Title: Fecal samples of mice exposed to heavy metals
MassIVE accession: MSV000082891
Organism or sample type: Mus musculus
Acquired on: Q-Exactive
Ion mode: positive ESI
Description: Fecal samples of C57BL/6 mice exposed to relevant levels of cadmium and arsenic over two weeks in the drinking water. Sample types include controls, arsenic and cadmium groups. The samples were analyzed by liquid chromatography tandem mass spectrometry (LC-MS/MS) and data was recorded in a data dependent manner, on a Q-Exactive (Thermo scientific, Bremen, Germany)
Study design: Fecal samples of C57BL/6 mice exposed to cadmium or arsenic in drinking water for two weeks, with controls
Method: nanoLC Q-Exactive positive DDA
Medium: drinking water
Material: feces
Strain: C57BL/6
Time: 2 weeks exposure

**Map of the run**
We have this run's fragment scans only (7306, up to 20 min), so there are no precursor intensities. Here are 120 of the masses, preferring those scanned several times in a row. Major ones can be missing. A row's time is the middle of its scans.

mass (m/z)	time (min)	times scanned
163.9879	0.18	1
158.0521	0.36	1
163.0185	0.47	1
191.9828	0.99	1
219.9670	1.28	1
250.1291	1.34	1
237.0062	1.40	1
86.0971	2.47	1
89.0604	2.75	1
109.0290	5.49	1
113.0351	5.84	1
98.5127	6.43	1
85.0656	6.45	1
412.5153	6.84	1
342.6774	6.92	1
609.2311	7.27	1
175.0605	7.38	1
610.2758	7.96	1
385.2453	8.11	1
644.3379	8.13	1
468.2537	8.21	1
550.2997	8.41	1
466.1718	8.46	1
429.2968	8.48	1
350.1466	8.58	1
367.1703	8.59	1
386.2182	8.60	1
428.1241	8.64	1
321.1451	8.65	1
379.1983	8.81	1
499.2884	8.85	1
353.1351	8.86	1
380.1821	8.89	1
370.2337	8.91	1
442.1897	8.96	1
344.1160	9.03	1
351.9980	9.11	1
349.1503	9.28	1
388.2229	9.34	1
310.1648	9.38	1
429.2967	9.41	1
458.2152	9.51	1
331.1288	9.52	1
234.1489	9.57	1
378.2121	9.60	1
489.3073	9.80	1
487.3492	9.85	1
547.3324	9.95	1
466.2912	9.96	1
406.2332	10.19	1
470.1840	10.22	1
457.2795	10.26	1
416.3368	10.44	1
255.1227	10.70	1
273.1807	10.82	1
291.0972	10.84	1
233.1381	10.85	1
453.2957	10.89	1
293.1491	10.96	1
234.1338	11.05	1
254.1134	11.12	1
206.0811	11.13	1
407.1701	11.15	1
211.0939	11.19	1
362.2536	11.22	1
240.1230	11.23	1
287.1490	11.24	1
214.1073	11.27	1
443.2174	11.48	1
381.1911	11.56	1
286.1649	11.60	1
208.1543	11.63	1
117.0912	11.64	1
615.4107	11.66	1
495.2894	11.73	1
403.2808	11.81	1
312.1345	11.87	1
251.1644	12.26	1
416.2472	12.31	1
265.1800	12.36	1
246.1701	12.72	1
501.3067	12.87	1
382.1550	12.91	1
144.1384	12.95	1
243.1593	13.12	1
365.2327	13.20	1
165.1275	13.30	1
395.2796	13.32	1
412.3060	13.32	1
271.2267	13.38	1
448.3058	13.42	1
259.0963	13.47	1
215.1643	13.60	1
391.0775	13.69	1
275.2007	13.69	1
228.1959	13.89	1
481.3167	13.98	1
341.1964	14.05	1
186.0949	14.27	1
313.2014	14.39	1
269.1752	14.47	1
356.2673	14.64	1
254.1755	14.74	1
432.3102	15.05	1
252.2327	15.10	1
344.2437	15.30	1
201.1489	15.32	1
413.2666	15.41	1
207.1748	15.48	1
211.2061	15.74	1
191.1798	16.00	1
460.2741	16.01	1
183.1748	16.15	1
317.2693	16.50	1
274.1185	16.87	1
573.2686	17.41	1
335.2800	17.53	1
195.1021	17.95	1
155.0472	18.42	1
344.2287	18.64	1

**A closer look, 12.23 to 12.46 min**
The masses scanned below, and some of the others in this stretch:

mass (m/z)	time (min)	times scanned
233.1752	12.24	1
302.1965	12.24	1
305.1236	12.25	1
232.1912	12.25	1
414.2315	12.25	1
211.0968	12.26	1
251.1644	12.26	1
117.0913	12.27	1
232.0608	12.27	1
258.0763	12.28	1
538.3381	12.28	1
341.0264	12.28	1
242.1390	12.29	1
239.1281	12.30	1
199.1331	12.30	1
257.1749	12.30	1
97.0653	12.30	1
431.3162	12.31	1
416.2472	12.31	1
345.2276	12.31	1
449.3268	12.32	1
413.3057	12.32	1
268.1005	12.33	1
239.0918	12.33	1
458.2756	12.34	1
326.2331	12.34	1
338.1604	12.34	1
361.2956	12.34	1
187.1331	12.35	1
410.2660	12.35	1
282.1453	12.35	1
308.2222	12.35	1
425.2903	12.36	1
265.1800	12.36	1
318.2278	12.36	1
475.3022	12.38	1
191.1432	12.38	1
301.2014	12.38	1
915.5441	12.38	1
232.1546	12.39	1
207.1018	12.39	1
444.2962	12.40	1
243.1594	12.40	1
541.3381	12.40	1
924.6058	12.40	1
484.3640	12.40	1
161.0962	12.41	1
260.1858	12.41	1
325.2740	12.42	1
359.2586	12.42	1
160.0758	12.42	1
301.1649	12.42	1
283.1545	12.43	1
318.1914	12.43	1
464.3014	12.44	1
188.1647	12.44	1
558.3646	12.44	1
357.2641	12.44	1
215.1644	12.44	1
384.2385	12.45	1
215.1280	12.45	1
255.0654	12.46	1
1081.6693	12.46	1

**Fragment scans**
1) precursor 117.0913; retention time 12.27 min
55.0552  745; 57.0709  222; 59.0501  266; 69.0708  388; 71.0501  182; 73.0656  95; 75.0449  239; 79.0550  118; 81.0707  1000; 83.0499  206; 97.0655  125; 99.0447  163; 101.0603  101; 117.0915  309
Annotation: Ion C6H13O2+, likely [M+H]+ of C6H12O2; structure open. (p = 1.00).
Candidates for C6H12O2 [M+H]+, with the chance of each: 4-Methylvaleric acid, CC(C)CCC(=O)O 0.46; 1-hydroxy-4-methylpentan-2-one, CC(C)CC(=O)CO 0.14; 2-propan-2-yloxetan-3-ol, CC(C)C1OCC1O 0.05; 2,3-dimethylbutyric acid, CC(C)C(C)C(=O)O 0.04; something else 0.31

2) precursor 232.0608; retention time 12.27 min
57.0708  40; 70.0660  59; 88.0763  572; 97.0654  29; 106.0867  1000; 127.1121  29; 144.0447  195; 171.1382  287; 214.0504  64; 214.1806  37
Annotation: Fragments with one fitting formula: 88.0763 C4H10NO+, 70.0660 C4H8N+. No formula scored well. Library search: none.

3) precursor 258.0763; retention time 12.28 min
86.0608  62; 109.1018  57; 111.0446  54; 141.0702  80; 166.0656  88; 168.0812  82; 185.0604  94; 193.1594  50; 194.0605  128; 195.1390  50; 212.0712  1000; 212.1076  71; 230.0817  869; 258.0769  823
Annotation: Ion C14H12NO4+, likely [M+H]+ of C14H11NO4; structure open. (p = 0.95)

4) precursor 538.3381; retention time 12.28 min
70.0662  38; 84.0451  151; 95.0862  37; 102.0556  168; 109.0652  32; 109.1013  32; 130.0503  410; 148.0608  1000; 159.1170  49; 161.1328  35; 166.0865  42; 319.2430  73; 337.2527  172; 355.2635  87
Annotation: Ion C29H48NO8+, likely [M+H]+ of C29H47NO8; structure open. (p = 0.94)

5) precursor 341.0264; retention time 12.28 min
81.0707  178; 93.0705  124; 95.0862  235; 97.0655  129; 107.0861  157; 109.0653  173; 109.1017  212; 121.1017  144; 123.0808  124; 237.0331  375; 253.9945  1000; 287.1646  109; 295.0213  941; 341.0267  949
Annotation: Precursor loses CH2O2 to 295.0213. Fragments with one fitting formula: 121.1017 C9H13+, 109.1017 C8H13+, 107.0861 C8H11+, 95.0862 C7H11+, 81.0707 C6H9+. Tentative formulas, best first: C13H13N2O5S2+, score 0.85. If right, neutral C13H12N2O5S2, [M+H]+. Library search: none.

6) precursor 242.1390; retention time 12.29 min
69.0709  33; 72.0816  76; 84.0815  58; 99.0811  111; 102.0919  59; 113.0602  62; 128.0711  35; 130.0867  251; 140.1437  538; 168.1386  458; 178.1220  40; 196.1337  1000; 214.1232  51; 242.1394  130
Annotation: Ion C12H20NO4+, likely [M+H]+ of C12H19NO4; structure open. (p = 0.91).
Candidates for C12H19NO4 [M+H]+, with the chance of each: CCC(C)(C)C(=O)C(=O)N1CCCC1C(=O)O 0.09; 1-(3-methyl-2-oxopentanoyl)piperidine-2-carboxylic acid, CCC(C)C(=O)C(=O)N1CCCCC1C(=O)O 0.07; CC(C)C(C(=O)O)N(C=O)C(=O)C1CCCC1 (in silico) 0.05; 1-(4-methyl-2-oxopentanoyl)piperidine-2-carboxylic acid, CC(C)CC(=O)C(=O)N1CCCCC1C(=O)O 0.03; something else 0.76

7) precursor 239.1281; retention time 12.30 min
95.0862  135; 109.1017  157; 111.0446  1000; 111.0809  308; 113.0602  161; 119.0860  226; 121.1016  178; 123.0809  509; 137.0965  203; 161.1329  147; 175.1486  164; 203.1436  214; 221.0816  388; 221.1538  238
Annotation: The ion is C13H19O4+. (p = 0.96)

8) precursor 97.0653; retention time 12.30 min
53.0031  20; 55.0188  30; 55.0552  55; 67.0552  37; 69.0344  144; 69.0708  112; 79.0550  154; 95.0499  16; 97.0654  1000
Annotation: The ion is C6H9O+. (p = 1.00)

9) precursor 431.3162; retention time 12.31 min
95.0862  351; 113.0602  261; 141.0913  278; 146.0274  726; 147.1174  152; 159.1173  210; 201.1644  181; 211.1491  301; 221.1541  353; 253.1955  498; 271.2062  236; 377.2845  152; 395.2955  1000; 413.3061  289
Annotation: The ion is C27H43O4+. (p = 1.00) Class: Steroids and steroid derivatives.

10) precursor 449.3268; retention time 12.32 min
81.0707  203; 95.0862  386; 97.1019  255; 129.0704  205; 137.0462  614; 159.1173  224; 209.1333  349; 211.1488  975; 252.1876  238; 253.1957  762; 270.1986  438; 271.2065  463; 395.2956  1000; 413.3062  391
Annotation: The ion is C27H45O5+. (p = 1.00).
Candidates, with the chance of each: CC(CCCC(C)C1C(O)CC2C3C(O)CC4CC(O)CCC4(C)C3CC(O)C21C)C(=O)O as [M+H-H2O]+ 0.15; 7beta,12alpha-Dihydroxy-3-oxo-5beta-cholestan-26-oic acid, CC(CCCC(C)C1CCC2C3C(O)CC4CC(=O)CCC4(C)C3CC(O)C12C)C(=O)O as [M+H]+ 0.07; something else 0.78

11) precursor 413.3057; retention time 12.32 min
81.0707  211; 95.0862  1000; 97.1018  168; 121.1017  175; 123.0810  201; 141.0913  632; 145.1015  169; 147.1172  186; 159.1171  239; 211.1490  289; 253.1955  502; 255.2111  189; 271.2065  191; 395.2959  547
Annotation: The ion is C27H41O3+. (p = 1.00) Class: Steroids and steroid derivatives. Possibly formed in the source.

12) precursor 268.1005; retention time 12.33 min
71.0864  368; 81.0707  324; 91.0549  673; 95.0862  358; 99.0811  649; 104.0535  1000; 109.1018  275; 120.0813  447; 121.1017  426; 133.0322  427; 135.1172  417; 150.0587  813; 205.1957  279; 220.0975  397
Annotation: Precursor loses CH4S to 220.0975. Ion C13H18NO3S+, likely [M+H]+ of C13H17NO3S; structure open. (p = 0.80).
Candidates for C13H17NO3S [M+H]+, with the chance of each: N-phenylacetyl-methionine, CSCCC(NC(=O)Cc1ccccc1)C(=O)O 0.15; something else 0.85

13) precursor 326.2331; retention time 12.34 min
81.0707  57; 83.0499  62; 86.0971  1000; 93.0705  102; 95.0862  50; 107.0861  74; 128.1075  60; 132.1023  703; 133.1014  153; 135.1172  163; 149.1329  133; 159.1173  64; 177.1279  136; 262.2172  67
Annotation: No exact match. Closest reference: JA-L-Ile, CCC=CCC1C(=O)CCC1CC(=O)NC(C(=O)O)C(C)CC ([M+H]+ 324.2169), shifted by +2.0157 (+H2). (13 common, 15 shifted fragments) Ion C18H32NO4+, neutral C18H31NO4. The formula is firmer than the structure.

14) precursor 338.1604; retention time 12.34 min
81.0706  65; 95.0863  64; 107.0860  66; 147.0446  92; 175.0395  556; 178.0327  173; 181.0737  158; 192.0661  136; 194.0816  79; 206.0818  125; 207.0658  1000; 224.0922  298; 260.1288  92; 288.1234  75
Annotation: Ion C17H24NO6+, likely [M+H]+ of C17H23NO6; structure open. (p = 0.83)

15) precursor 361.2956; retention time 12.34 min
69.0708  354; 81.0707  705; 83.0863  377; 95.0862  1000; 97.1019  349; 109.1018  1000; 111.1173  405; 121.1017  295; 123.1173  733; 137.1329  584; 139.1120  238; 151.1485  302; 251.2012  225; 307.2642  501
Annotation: Precursor loses 3 H2O to 307.2642. Fragments with one fitting formula: 137.1329 C10H17+, 123.1173 C9H15+, 109.1018 C8H13+, 95.0862 C7H11+, 81.0707 C6H9+. No formula scored well. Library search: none.

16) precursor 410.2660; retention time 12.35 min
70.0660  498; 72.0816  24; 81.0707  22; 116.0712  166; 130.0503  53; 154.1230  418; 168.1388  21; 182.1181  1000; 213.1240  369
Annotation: Ion C21H36N3O5+, likely [M+H]+ of C21H35N3O5; structure open. (p = 0.94) Class: Polypeptides.

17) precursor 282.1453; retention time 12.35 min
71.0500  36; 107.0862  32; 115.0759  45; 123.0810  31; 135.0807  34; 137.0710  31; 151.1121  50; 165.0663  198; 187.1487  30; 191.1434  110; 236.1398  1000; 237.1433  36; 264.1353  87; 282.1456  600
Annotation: Ion C13H20N3O4+, likely [M+H]+ of C13H19N3O4; structure open. (p = 0.96).
Candidates for C13H19N3O4 [M+H]+, with the chance of each: Cc1nc(=O)[nH]c(C)c1CC(=O)NC(C(=O)O)C(C)C 0.47; Cc1nn(C)c(=O)c(C(=O)NC(C(=O)O)C(C)C)c1C 0.05; something else 0.48

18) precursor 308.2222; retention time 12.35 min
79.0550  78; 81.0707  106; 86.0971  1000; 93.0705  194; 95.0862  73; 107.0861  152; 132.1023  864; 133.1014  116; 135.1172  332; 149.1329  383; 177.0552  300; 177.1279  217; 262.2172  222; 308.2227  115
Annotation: The ion is C18H30NO3+. (p = 1.00) Class: Carboxylic acids and derivatives.

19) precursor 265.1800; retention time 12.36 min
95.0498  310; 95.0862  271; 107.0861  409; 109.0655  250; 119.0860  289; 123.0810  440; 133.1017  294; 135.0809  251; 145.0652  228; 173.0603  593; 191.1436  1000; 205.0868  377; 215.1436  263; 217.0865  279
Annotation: The ion is C16H25O3+. (p = 1.00)

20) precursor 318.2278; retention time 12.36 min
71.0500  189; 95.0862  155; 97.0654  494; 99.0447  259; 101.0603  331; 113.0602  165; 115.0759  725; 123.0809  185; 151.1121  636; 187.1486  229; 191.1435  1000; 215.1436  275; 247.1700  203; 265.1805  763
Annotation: Ion C16H32NO5+, likely [M+NH4]+ of C16H28O5; structure open. (p = 0.98)

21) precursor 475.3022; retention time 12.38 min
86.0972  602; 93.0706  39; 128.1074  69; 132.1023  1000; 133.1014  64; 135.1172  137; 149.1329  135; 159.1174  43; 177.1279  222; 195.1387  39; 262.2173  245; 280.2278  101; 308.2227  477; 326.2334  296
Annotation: Ion C23H43N2O8+, likely [M+NH4]+ of C23H39NO8; structure open. (p = 0.92). Class: Carboxylic acids and derivatives.
Candidates for C23H39NO8 [M+NH4]+, with the chance of each: CCC=CCC1C(CC(=O)NC(C(=O)O)C(C)CC)CCC1OC1OCC(O)C(O)C1O (in silico) 0.10; something else 0.90

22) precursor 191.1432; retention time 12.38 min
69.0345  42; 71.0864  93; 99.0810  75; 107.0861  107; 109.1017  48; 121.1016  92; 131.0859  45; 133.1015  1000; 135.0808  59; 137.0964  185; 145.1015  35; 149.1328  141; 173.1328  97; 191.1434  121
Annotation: The ion is C13H19O+. (p = 1.00)

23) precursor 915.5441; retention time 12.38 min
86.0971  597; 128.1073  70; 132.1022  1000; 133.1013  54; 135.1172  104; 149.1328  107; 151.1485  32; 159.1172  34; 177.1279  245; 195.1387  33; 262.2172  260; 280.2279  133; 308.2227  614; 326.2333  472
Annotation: Appears at about the same time as scan 21, and together they fit one molecule, C23H39NO8, as [M+NH4]+ there and [2M+H]+ here. The ion is then C46H79N2O16+.

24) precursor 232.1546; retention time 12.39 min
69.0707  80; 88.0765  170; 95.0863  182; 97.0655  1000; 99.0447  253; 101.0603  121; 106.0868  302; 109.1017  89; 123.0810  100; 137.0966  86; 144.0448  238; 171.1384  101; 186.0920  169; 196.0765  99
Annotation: The ion is C11H22NO4+. (p = 0.99)

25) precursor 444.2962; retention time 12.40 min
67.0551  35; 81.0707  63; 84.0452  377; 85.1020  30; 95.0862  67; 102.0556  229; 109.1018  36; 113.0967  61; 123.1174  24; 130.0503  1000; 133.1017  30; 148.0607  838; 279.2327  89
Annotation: [M+H]+ of C23H41NO7; a weak lead is 2-(17-carboxyheptadecanoylamino)pentanedioic acid, O=C(O)CCCCCCCCCCCCCCCCC(=O)NC(CCC(=O)O)C(=O)O or something close to it. (p = 0.52).
Candidates for C23H41NO7 [M+H]+, with the chance of each: 2-(17-carboxyheptadecanoylamino)pentanedioic acid, O=C(O)CCCCCCCCCCCCCCCCC(=O)NC(CCC(=O)O)C(=O)O 0.17; O=C(O)CCC(NC(=O)CCCCCCCC1OC1CCCCCCCCO)C(=O)O (in silico) 0.05; CCCCCCC(O)CC1OC1CCCCCCCC(=O)NC(CCC(=O)O)C(=O)O (in silico) 0.04; something else 0.74

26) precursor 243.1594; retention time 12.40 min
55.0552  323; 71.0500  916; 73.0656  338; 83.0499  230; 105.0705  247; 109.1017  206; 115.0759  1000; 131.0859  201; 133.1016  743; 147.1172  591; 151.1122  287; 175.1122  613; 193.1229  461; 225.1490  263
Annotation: The ion is C13H23O4+. (p = 1.00)

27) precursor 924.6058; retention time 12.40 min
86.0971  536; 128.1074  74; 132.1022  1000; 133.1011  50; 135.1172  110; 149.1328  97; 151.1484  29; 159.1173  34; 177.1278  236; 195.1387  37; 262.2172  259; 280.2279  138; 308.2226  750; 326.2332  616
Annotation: Ion formula probably C50H86NO14+. (p = 0.56)

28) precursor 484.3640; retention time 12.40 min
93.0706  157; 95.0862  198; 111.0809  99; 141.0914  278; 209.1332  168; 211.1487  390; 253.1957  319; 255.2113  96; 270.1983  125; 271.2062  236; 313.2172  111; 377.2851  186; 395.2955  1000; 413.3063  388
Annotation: Ion C27H50NO6+, likely [M+NH4]+ of C27H46O6; structure open. (p = 0.98).
Candidates for C27H46O6 [M+NH4]+, with the chance of each: CC(CCCC(C)C1C(O)CC2C3C(O)CC4CC(O)CCC4(C)C3CC(O)C21C)C(=O)O 0.18; CC(CCCC(C)C1CCC2C3C(O)CC4CC(O)C(O)CC4(C)C3CC(O)C12C)C(=O)O 0.08; CC(CCCC(C)C1CCC2C3C(O)C(O)C4CC(O)CCC4(C)C3CC(O)C12C)C(=O)O 0.04; CC(CCC(O)C(C)C1CCC2C3C(O)CC4CC(O)CCC4(C)C3CC(O)C12C)C(=O)O 0.03; something else 0.67

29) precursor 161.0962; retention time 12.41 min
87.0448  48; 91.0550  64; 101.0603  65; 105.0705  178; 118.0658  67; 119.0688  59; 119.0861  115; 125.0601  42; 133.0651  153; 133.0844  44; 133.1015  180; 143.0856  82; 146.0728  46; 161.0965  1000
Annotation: The ion is C11H13O+. (p = 0.99)

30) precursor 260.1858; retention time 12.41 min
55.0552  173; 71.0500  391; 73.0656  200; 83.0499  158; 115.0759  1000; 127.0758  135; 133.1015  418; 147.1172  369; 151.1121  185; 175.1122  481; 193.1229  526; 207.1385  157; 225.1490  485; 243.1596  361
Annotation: The ion is C13H26NO4+. (p = 1.00)

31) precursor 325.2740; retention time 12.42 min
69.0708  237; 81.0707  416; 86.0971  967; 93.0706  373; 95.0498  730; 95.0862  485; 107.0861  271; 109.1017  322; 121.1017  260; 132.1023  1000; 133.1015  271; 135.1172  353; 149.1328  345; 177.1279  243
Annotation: Fragments with one fitting formula: 95.0862 C7H11+, 95.0498 C6H7O+, 93.0706 C7H9+, 86.0971 C5H12N+, 81.0707 C6H9+. No formula scored well. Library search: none.

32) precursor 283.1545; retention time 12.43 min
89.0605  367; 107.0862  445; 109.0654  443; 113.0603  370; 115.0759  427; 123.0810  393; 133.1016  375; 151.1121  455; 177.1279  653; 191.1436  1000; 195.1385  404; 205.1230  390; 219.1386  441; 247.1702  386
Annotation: The ion is C15H23O5+. (p = 1.00)

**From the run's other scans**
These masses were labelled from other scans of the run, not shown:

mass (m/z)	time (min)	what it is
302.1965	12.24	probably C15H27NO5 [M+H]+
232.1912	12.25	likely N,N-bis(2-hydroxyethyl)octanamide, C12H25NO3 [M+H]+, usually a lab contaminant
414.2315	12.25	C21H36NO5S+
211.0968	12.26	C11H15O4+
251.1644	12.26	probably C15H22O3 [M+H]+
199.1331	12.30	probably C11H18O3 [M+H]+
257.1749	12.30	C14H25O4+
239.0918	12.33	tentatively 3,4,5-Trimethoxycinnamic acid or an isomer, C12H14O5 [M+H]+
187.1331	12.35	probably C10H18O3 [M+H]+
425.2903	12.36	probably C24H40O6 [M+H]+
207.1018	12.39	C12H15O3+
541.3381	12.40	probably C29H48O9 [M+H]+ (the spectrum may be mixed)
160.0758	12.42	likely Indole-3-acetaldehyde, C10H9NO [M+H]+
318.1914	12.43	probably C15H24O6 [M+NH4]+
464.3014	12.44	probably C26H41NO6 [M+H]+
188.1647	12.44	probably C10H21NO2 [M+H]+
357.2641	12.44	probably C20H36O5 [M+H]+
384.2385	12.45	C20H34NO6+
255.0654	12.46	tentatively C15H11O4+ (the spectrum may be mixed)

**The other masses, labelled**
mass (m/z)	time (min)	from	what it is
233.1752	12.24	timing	probably [2M+H]+ of the molecule that gives 117.0913 (C6H12O2)
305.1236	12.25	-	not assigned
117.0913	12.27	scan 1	probably C6H12O2 [M+H]+
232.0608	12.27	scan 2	not assigned
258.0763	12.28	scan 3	probably C14H11NO4 [M+H]+
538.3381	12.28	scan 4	probably C29H47NO8 [M+H]+
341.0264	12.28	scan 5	not assigned
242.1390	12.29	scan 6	probably C12H19NO4 [M+H]+
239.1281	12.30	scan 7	C13H19O4+
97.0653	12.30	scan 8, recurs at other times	C6H9O+ (perhaps background, or a peak's tail)
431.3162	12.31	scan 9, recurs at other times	C27H43O4+ (perhaps background, or a peak's tail)
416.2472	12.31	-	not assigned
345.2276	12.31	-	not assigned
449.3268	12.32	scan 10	C27H45O5+
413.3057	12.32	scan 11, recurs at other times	C27H41O3+ (perhaps background, or a peak's tail)
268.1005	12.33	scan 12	probably C13H17NO3S [M+H]+
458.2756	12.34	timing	probably [M+H]+ of the molecule that gives 475.3022 (C23H39NO8)
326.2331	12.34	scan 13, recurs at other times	probably C18H31NO4 [M+H]+ (perhaps background, or a peak's tail)
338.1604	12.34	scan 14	probably C17H23NO6 [M+H]+
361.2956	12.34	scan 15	not assigned
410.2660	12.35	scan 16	probably C21H35N3O5 [M+H]+
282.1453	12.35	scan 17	probably C13H19N3O4 [M+H]+
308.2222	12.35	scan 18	C18H30NO3+
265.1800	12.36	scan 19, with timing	probably [M+H-2H2O]+ of the molecule that gives 318.2278 (C16H28O5)
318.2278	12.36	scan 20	probably C16H28O5 [M+NH4]+
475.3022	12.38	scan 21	probably C23H39NO8 [M+NH4]+
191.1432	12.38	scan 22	C13H19O+
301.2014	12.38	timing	probably [M+H]+ of the molecule that gives 318.2278 (C16H28O5)
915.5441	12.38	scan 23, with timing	probably [2M+H]+ of the molecule that gives 475.3022 (C23H39NO8)
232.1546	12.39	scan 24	C11H22NO4+
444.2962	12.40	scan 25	tentatively 2-(17-carboxyheptadecanoylamino)pentanedioic acid or an isomer, C23H41NO7 [M+H]+
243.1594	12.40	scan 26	C13H23O4+
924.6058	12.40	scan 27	tentatively C50H86NO14+
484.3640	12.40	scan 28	probably C27H46O6 [M+NH4]+
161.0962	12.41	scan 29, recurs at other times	C11H13O+ (perhaps background, or a peak's tail)
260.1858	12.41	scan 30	C13H26NO4+
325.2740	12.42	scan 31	not assigned
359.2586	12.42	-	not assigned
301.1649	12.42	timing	probably [M+H]+ of the molecule that gives 318.1914 (C15H24O6)
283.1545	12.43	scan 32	C15H23O5+
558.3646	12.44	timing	probably [M+NH4]+ of the molecule that gives 541.3381 (C29H48O9)
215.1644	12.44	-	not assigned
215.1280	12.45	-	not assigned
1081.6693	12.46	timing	probably [2M+H]+ of the molecule that gives 541.3381 (C29H48O9)

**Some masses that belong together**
- At 12.27 min, 2 masses probably come from one molecule, C6H12O2: 117.0913 [M+H]+ and 233.1752 [2M+H]+.
- At 12.36 min, 3 masses probably come from one molecule, C16H28O5: 318.2278 [M+NH4]+, 301.2014 [M+H]+ and 265.1800 [M+H-2H2O]+.
- At 12.38 min, 3 masses probably come from one molecule, C23H39NO8: 475.3022 [M+NH4]+, 458.2756 [M+H]+ and 915.5441 [2M+H]+.
- At 12.40 min, 3 masses probably come from one molecule, C29H48O9: 541.3381 [M+H]+, 558.3646 [M+NH4]+ and 1081.6693 [2M+H]+.
- At 12.43 min, 2 masses probably come from one molecule, C15H24O6: 318.1914 [M+NH4]+ and 301.1649 [M+H]+.